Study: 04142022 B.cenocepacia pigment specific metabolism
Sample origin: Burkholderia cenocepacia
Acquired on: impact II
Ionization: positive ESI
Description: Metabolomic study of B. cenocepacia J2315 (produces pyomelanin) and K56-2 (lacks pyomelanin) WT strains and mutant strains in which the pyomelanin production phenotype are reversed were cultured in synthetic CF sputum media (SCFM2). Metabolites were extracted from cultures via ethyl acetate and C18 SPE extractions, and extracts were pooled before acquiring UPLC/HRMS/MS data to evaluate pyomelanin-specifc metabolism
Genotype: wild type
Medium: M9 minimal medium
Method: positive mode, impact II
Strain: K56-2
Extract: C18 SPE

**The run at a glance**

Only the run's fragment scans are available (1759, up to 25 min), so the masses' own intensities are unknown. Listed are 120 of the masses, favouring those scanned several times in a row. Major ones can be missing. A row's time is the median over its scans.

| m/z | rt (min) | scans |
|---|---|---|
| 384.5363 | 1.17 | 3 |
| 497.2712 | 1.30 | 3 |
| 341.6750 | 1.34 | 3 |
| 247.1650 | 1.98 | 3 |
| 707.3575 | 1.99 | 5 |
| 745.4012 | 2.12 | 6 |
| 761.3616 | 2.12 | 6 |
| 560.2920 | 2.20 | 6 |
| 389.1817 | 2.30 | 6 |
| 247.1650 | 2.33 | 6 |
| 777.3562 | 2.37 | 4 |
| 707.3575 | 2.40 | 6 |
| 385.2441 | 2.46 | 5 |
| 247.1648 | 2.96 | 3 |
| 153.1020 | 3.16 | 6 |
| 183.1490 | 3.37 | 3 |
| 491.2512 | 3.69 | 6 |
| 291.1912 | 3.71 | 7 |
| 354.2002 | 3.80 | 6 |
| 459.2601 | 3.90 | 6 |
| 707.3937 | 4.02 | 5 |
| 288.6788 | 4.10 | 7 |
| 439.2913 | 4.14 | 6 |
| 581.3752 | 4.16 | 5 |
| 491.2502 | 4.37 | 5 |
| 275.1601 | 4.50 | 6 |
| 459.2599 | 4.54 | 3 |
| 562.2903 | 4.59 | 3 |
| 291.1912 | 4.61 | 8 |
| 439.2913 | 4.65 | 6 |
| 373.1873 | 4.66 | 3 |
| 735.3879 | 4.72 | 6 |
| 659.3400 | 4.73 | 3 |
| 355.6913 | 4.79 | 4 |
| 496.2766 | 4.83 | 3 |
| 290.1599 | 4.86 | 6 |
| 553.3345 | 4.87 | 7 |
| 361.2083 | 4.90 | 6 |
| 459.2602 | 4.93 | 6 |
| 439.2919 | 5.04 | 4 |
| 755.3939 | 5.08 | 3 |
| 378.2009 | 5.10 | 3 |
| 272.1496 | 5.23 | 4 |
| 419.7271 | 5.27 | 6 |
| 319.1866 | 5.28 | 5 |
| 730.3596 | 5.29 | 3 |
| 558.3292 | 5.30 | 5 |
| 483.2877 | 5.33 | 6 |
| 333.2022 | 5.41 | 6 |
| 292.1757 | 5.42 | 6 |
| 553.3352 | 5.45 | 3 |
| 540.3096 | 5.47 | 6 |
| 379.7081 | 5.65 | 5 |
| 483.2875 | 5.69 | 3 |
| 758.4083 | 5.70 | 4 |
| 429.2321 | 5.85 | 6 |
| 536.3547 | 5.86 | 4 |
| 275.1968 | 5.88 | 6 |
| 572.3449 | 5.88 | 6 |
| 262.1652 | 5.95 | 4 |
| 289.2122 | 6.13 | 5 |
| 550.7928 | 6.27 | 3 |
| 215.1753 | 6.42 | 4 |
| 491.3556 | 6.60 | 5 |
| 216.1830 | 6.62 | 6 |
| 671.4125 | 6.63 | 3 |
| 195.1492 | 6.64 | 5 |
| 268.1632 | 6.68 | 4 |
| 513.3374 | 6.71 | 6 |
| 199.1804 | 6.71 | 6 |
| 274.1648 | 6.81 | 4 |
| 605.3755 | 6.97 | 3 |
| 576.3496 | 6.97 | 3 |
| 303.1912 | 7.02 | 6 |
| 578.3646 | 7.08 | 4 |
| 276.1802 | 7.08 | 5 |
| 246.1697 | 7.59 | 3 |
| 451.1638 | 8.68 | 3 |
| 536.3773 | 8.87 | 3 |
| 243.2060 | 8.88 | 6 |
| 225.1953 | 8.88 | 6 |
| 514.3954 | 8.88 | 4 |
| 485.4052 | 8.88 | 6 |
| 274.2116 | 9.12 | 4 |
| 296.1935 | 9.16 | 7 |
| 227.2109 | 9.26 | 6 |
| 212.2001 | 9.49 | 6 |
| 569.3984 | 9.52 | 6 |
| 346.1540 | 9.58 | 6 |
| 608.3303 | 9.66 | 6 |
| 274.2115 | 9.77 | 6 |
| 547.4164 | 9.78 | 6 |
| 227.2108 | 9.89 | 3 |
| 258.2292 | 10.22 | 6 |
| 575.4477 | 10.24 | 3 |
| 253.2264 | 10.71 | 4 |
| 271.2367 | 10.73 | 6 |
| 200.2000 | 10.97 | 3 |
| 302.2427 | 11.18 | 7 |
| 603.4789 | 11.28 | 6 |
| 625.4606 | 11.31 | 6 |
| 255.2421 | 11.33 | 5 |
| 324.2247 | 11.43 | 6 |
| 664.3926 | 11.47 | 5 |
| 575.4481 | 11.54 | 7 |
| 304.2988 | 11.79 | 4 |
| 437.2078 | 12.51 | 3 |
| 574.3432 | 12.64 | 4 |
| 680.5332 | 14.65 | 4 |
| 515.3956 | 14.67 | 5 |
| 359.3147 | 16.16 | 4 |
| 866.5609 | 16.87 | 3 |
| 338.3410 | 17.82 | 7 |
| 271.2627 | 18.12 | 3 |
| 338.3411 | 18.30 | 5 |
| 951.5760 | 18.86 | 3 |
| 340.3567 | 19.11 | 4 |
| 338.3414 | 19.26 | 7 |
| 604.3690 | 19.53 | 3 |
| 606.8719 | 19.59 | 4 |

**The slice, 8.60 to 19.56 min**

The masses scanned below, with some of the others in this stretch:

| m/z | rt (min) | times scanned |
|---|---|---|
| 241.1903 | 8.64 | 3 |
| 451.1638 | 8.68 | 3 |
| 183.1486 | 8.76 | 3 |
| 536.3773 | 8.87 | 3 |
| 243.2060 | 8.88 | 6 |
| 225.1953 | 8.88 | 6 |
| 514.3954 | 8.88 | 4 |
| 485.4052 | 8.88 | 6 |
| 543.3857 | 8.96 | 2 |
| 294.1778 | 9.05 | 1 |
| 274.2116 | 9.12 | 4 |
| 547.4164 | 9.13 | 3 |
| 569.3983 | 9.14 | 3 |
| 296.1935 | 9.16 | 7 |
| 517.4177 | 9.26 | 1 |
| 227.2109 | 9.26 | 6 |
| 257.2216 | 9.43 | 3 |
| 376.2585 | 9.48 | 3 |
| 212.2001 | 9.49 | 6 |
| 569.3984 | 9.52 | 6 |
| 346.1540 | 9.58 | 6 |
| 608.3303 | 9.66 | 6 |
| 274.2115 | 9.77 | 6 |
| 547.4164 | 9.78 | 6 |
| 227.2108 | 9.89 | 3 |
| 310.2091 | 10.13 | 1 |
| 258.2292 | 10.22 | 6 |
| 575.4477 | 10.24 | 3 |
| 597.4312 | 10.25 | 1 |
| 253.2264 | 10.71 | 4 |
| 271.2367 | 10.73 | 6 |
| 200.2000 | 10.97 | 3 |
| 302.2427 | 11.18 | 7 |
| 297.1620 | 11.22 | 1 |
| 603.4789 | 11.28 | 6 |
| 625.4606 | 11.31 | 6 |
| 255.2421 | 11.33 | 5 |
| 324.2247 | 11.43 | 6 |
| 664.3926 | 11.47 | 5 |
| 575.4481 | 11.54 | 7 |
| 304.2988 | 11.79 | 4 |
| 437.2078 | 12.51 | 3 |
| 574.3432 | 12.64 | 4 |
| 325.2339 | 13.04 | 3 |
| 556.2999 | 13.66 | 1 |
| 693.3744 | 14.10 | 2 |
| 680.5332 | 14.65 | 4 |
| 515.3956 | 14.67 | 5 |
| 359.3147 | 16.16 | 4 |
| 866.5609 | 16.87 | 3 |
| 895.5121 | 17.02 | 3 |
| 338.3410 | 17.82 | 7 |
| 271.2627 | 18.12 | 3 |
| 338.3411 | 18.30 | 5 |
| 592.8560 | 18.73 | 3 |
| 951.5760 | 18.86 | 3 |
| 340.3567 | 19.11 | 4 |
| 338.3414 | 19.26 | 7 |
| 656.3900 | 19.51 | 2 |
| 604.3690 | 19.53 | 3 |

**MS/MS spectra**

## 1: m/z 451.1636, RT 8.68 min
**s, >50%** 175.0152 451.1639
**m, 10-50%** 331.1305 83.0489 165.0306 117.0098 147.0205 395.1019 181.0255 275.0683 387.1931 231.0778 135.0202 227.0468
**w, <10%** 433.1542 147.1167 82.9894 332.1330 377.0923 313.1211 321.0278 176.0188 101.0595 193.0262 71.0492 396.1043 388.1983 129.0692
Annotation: Tentative composition C19H33O8P2+.
Fragment ions: 451.1639 C19H33O8P2+ (precursor); 433.1542 C19H31O7P2+; 395.1019 C15H25O8P2+; 377.0923 C15H23O7P2+; 321.0278 C11H15O7P2+; 313.1211 C15H22O5P+; 231.0778 C10H16O4P+; 227.0468 C10H12O4P+; 181.0255 C5H10O5P+; 175.0152 C6H8O4P+; 165.0306 C5H10O4P+; 147.1167 C11H15+; 147.0205 C5H8O3P+; 135.0202 C4H8O3P+; 101.0595 C5H9O2+; 83.0489 C5H7O+; 82.9894 H4O3P+

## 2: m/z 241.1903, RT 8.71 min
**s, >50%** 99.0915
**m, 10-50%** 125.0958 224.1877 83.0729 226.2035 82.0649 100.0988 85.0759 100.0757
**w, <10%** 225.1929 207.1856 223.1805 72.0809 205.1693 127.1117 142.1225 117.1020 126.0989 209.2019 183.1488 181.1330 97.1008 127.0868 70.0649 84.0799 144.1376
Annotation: Likely formula C13H24N2O2 ([M+H]+, ion C13H25N2O2+).
Fragment ions: 223.1805 C13H23N2O+; 205.1693 C13H21N2+; 142.1225 C8H16NO+; 127.1117 C8H15O+; 125.0958 C8H13O+; 117.1020 C5H13N2O+; 100.0757 C5H10NO+; 99.0915 C5H11N2+; 85.0759 C4H9N2+; 82.0649 C5H8N+; 72.0809 C4H10N+

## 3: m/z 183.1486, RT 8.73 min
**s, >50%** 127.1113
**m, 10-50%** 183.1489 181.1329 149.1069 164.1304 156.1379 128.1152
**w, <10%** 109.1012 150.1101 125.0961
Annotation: [M+H]+ of C10H18N2O, probably N-(cyanomethyl)octanamide, CCCCCCCC(=O)NCC#N.
Fragment ions: 183.1489 C10H19N2O+ (precursor); 164.1304 C10H16N2+•; 156.1379 C9H18NO+; 149.1069 C9H13N2+; 127.1113 C8H15O+; 125.0961 C8H13O+; 109.1012 C8H13+
Chance of each structure for C10H18N2O [M+H]+: N-(cyanomethyl)octanamide, CCCCCCCC(=O)NCC#N 72%; something else 28%

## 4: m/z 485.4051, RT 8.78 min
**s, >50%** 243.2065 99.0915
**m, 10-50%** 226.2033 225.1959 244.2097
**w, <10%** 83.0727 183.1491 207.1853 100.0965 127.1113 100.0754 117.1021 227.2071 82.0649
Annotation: The ion at 243.2065 would be the monomer if this is a proton-bound dimer. Fragments with one fitting formula: 99.0915 C5H11N2+. Tentative formulas, best first: C26H53N4O4+, score 0.10.

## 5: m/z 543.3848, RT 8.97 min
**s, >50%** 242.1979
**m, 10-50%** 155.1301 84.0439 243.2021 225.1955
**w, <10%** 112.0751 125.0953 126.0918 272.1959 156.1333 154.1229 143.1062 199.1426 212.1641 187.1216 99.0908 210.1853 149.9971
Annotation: Tentative composition C26H51N6O6+.
Fragment ions: 242.1979 C11H24N5O+; 225.1955 C13H25N2O+; 126.0918 C7H12NO+; 125.0953 C8H13O+; 112.0751 C6H10NO+; 84.0439 C4H6NO+
Chance of each structure for C13H25N3O3 [2M+H]+: CCCCCC=CC(=O)NCC(C(C)C)[N+]([O-])=NO (in silico) 14%; something else 86%

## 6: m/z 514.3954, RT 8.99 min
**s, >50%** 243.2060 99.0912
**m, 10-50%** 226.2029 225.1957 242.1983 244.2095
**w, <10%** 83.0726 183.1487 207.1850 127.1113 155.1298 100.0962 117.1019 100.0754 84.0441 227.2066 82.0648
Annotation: Fragments with one fitting formula: 99.0912 C5H11N2+. Tentative formulas, best first: C26H52N5O5+, score 0.11.

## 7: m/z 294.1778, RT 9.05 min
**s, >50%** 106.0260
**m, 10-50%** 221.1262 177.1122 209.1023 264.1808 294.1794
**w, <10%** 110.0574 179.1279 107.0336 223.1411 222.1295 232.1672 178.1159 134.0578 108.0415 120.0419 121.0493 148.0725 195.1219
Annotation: Tentative composition C13H25N3NaO3+. Another ion of the same compound would help confirm this.
Fragment ions: 294.1794 C13H25N3NaO3+ (precursor); 223.1411 C10H20N2NaO2+; 221.1262 C10H18N2NaO2+; 134.0578 C6H9NNaO+; 120.0419 C5H7NNaO+; 110.0574 C4H9NNaO+; 108.0415 C4H7NNaO+; 106.0260 C4H5NNaO+

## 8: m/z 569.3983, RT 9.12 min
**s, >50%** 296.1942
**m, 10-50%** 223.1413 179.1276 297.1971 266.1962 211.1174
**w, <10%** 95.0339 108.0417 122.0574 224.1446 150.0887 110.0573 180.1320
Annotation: Tentative composition C26H54N6NaO6+.
Fragment ions: 223.1413 C10H20N2NaO2+; 122.0574 C5H9NNaO+; 108.0417 C4H7NNaO+; 95.0339 C2H7O4+

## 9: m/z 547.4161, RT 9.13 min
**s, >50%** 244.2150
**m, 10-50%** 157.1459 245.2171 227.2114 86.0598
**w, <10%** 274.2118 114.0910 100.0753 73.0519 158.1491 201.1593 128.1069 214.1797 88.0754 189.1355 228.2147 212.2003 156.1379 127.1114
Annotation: Tentative composition C26H55N6O6+.
Fragment ions: 274.2118 C13H28N3O3+; 227.2114 C13H27N2O+; 201.1593 C10H21N2O2+; 128.1069 C7H14NO+; 114.0910 C6H12NO+; 100.0753 C5H10NO+; 86.0598 C4H8NO+

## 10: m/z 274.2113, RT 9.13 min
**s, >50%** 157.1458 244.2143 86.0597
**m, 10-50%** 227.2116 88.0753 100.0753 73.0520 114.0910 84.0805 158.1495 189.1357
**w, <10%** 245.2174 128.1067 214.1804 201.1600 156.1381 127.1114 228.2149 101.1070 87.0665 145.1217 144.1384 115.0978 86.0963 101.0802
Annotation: Neutral formula C13H27N3O3 ([M+H]+); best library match Fragin, SMILES CCCCCCCC(=O)NCC(C(C)C)[N+]([O-])=NO. A positional isomer or stereoisomer could give the same spectrum.
Fragment ions: 214.1804 C12H24NO2+; 201.1600 C10H21N2O2+; 156.1381 C9H18NO+; 145.1217 C8H17O2+; 144.1384 C8H18NO+; 128.1067 C7H14NO+; 127.1114 C8H15O+; 114.0910 C6H12NO+; 101.1070 C5H13N2+; 100.0753 C5H10NO+; 88.0753 C4H10NO+; 86.0963 C5H12N+; 86.0597 C4H8NO+; 84.0805 C5H10N+

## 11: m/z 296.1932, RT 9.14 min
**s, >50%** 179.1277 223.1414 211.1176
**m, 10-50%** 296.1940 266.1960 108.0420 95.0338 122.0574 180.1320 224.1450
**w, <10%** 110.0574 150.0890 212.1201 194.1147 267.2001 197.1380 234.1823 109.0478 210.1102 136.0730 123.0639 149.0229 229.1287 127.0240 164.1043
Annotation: Elutes with scan 10, and the two masses fit one molecule, C13H27N3O3, as [M+H]+ there and [M+Na]+ here. [M+Na]+ of C13H27N3O3, probably Fragin, CCCCCCCC(=O)NCC(C(C)C)[N+]([O-])=NO. Another ion of the same compound would help confirm this.
Fragment ions: 296.1940 C13H27N3NaO3+ (precursor); 223.1414 C10H20N2NaO2+; 210.1102 C9H17NNaO3+; 194.1147 C9H17NNaO2+; 150.0890 C7H13NNaO+; 136.0730 C6H11NNaO+; 122.0574 C5H9NNaO+; 110.0574 C4H9NNaO+; 108.0420 C4H7NNaO+

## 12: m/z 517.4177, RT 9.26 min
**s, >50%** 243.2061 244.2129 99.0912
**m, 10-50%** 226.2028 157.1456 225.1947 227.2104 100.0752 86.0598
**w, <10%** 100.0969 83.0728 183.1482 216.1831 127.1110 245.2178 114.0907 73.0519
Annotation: Fragments with one fitting formula: 99.0912 C5H11N2+, 86.0598 C4H8NO+.

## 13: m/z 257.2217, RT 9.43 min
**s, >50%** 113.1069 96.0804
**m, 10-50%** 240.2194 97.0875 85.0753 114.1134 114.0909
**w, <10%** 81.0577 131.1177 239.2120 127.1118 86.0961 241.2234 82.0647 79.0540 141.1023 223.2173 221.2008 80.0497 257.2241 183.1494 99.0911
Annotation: Tentative composition C14H29N2O2+.
Fragment ions: 257.2241 C14H29N2O2+ (precursor); 239.2120 C14H27N2O+; 221.2008 C14H25N2+; 141.1023 C7H13N2O+; 131.1177 C6H15N2O+; 127.1118 C8H15O+; 114.0909 C6H12NO+; 113.1069 C6H13N2+; 96.0804 C6H10N+; 86.0961 C5H12N+; 85.0753 C4H9N2+; 82.0647 C5H8N+; 80.0497 C5H6N+; 79.0540 C6H7+

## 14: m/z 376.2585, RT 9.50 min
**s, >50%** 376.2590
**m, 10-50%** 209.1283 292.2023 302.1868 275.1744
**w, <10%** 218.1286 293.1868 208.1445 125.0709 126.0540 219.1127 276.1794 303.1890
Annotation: [M+H]+ of C21H33N3O3, probably CC(C)(C)C(=O)Nc1cc(NC(=O)C(C)(C)C)cc(NC(=O)C(C)(C)C)c1. Class: Benzene and substituted derivatives.
Fragment ions: 376.2590 C21H34N3O3+ (precursor); 302.1868 C17H24N3O2+; 293.1868 C16H25N2O3+; 292.2023 C16H26N3O2+; 275.1744 C16H23N2O2+; 219.1127 C12H15N2O2+; 218.1286 C12H16N3O+; 209.1283 C11H17N2O2+; 208.1445 C11H18N3O+; 126.0540 C6H8NO2+; 125.0709 C6H9N2O+
Chance of each structure for C21H33N3O3 [M+H]+: CC(C)(C)C(=O)Nc1cc(NC(=O)C(C)(C)C)cc(NC(=O)C(C)(C)C)c1 71%; something else 29%

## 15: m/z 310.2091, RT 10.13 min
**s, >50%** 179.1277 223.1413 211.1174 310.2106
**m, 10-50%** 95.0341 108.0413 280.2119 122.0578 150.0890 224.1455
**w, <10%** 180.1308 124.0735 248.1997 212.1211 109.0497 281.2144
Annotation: Tentative composition C14H29N3NaO3+. Another ion of the same compound would help confirm this.
Fragment ions: 310.2106 C14H29N3NaO3+ (precursor); 223.1413 C10H20N2NaO2+; 150.0890 C7H13NNaO+; 124.0735 C5H11NNaO+; 122.0578 C5H9NNaO+; 108.0413 C4H7NNaO+

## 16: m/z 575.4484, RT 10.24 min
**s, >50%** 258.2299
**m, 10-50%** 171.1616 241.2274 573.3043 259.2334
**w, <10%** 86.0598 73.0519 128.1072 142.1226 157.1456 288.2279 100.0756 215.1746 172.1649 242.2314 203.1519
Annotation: Fragments with one fitting formula: 128.1072 C7H14NO+, 86.0598 C4H8NO+.

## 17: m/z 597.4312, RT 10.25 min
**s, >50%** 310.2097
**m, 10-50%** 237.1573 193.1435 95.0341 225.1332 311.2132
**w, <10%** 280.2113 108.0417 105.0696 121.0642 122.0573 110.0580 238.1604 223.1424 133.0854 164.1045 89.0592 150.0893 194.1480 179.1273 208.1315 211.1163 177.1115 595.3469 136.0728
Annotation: Fragments with one fitting formula: 105.0696 C8H9+, 95.0341 C3H3N4+.

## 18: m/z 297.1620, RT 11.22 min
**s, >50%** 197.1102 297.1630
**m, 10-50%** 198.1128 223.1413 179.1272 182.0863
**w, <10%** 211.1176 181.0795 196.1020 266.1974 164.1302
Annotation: Tentative composition C15H25N2O2S+.
Fragment ions: 297.1630 C15H25N2O2S+ (precursor); 197.1102 C10H17N2S+; 182.0863 C9H14N2S+•; 181.0795 C9H13N2S+

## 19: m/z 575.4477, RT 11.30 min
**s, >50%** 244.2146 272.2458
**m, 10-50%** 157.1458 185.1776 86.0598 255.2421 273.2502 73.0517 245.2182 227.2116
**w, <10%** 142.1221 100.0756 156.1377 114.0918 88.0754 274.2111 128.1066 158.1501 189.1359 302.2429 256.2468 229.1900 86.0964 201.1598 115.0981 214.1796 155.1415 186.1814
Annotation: Fragments with one fitting formula: 114.0918 C6H12NO+, 88.0754 C4H10NO+, 86.0598 C4H8NO+.

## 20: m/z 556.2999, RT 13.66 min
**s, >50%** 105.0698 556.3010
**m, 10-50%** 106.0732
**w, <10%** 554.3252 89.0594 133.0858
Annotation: Fragments with one fitting formula: 105.0698 C8H9+, 89.0594 C4H9O2+.

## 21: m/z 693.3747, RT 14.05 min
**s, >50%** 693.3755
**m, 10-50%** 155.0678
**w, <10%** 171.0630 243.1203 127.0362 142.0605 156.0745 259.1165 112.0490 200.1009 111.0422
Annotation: Fragments with one fitting formula: 142.0605 C5H8N3O2+. Tentative formulas, best first: C42H54NaO7+, score 0.12.

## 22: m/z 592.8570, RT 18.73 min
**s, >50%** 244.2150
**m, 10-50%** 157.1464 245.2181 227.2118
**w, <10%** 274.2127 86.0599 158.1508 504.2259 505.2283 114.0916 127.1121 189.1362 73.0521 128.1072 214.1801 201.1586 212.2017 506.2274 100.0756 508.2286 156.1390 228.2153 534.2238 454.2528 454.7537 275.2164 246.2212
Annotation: Fragments with one fitting formula: 127.1121 C8H15O+, 114.0916 C6H12NO+, 86.0599 C4H8NO+.

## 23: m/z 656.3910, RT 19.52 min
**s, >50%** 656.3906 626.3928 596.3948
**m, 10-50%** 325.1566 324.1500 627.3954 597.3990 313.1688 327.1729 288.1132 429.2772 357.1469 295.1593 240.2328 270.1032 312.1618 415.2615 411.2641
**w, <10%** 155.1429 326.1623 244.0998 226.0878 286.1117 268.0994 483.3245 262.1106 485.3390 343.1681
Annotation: Tentative formulas, best first: C34H59NO9P+, score 0.25.

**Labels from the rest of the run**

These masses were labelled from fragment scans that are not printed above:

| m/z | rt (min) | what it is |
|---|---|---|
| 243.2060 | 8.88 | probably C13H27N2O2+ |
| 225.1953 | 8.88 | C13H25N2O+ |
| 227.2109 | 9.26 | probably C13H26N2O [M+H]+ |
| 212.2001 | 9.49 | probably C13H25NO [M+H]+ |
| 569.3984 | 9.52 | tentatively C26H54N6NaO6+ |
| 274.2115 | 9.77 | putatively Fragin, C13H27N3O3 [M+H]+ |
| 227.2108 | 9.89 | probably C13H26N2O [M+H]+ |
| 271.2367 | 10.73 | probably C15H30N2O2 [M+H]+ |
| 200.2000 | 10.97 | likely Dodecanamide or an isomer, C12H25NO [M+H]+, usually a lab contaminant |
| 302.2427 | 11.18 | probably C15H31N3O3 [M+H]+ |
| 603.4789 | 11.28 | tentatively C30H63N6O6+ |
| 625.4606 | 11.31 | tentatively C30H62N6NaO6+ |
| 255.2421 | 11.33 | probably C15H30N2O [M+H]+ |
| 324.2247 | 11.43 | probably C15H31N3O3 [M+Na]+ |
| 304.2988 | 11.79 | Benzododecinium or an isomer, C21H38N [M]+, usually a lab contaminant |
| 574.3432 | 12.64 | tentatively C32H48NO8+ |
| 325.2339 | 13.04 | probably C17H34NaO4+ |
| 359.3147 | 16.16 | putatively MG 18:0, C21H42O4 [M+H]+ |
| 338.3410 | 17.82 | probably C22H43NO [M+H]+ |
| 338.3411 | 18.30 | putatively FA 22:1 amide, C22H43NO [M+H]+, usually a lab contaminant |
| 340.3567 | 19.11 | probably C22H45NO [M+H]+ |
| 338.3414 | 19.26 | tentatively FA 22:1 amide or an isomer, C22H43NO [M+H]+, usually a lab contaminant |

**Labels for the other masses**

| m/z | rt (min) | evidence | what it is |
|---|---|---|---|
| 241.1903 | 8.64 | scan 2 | probably C13H24N2O2 [M+H]+ |
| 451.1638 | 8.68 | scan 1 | tentatively C19H33O8P2+ |
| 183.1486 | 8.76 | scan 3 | likely N-(cyanomethyl)octanamide, C10H18N2O [M+H]+ |
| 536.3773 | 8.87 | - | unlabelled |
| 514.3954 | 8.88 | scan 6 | unlabelled |
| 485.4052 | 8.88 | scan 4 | unlabelled |
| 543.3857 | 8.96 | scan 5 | tentatively C26H51N6O6+ |
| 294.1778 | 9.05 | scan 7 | tentatively C13H25N3NaO3+ |
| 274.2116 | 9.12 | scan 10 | putatively Fragin, C13H27N3O3 [M+H]+ |
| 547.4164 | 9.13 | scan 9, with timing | probably [2M+H]+ of the molecule that gives 274.2116 (putatively Fragin) |
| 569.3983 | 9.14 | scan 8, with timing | probably [2M+Na]+ of the molecule that gives 274.2116 (putatively Fragin) |
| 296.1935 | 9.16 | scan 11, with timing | probably [M+Na]+ of the molecule that gives 274.2116 (putatively Fragin) |
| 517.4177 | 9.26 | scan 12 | unlabelled |
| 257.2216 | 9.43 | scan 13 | tentatively C14H29N2O2+ |
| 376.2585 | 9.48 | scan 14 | likely CC(C)(C)C(=O)Nc1cc(NC(=O)C(C)(C)C)cc(NC(=O)C(C)(C)C)c1, C21H33N3O3 [M+H]+, usually a lab contaminant |
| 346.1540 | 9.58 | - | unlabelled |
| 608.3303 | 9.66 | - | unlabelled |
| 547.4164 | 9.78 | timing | probably [2M+H]+ of the molecule that gives 274.2115 (putatively Fragin) |
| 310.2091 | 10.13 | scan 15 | tentatively C14H29N3NaO3+ |
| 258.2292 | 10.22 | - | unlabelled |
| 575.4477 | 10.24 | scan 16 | unlabelled |
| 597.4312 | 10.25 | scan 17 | unlabelled |
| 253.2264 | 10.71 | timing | probably [M+H-H2O]+ of the molecule that gives 271.2367 (C15H30N2O2) |
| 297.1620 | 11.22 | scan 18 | tentatively C15H25N2O2S+ |
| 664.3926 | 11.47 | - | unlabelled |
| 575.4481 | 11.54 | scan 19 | unlabelled |
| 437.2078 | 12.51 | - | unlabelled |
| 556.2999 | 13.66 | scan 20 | unlabelled |
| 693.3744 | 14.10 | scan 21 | unlabelled |
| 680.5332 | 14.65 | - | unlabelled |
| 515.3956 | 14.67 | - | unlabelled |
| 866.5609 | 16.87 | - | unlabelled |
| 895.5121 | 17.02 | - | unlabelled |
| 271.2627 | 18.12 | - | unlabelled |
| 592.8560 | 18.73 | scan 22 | unlabelled |
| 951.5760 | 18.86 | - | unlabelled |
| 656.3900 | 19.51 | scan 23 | unlabelled |
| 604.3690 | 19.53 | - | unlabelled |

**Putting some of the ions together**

- At 9.12 min, 4 masses probably come from one molecule, putatively Fragin (C13H27N3O3): 274.2116 [M+H]+, 296.1935 [M+Na]+, 547.4164 [2M+H]+ and 569.3983 [2M+Na]+.
- At 9.77 min, 2 masses probably come from one molecule, putatively Fragin (C13H27N3O3): 274.2115 [M+H]+ and 547.4164 [2M+H]+.
- At 10.73 min, 2 masses probably come from one molecule, C15H30N2O2: 271.2367 [M+H]+ and 253.2264 [M+H-H2O]+.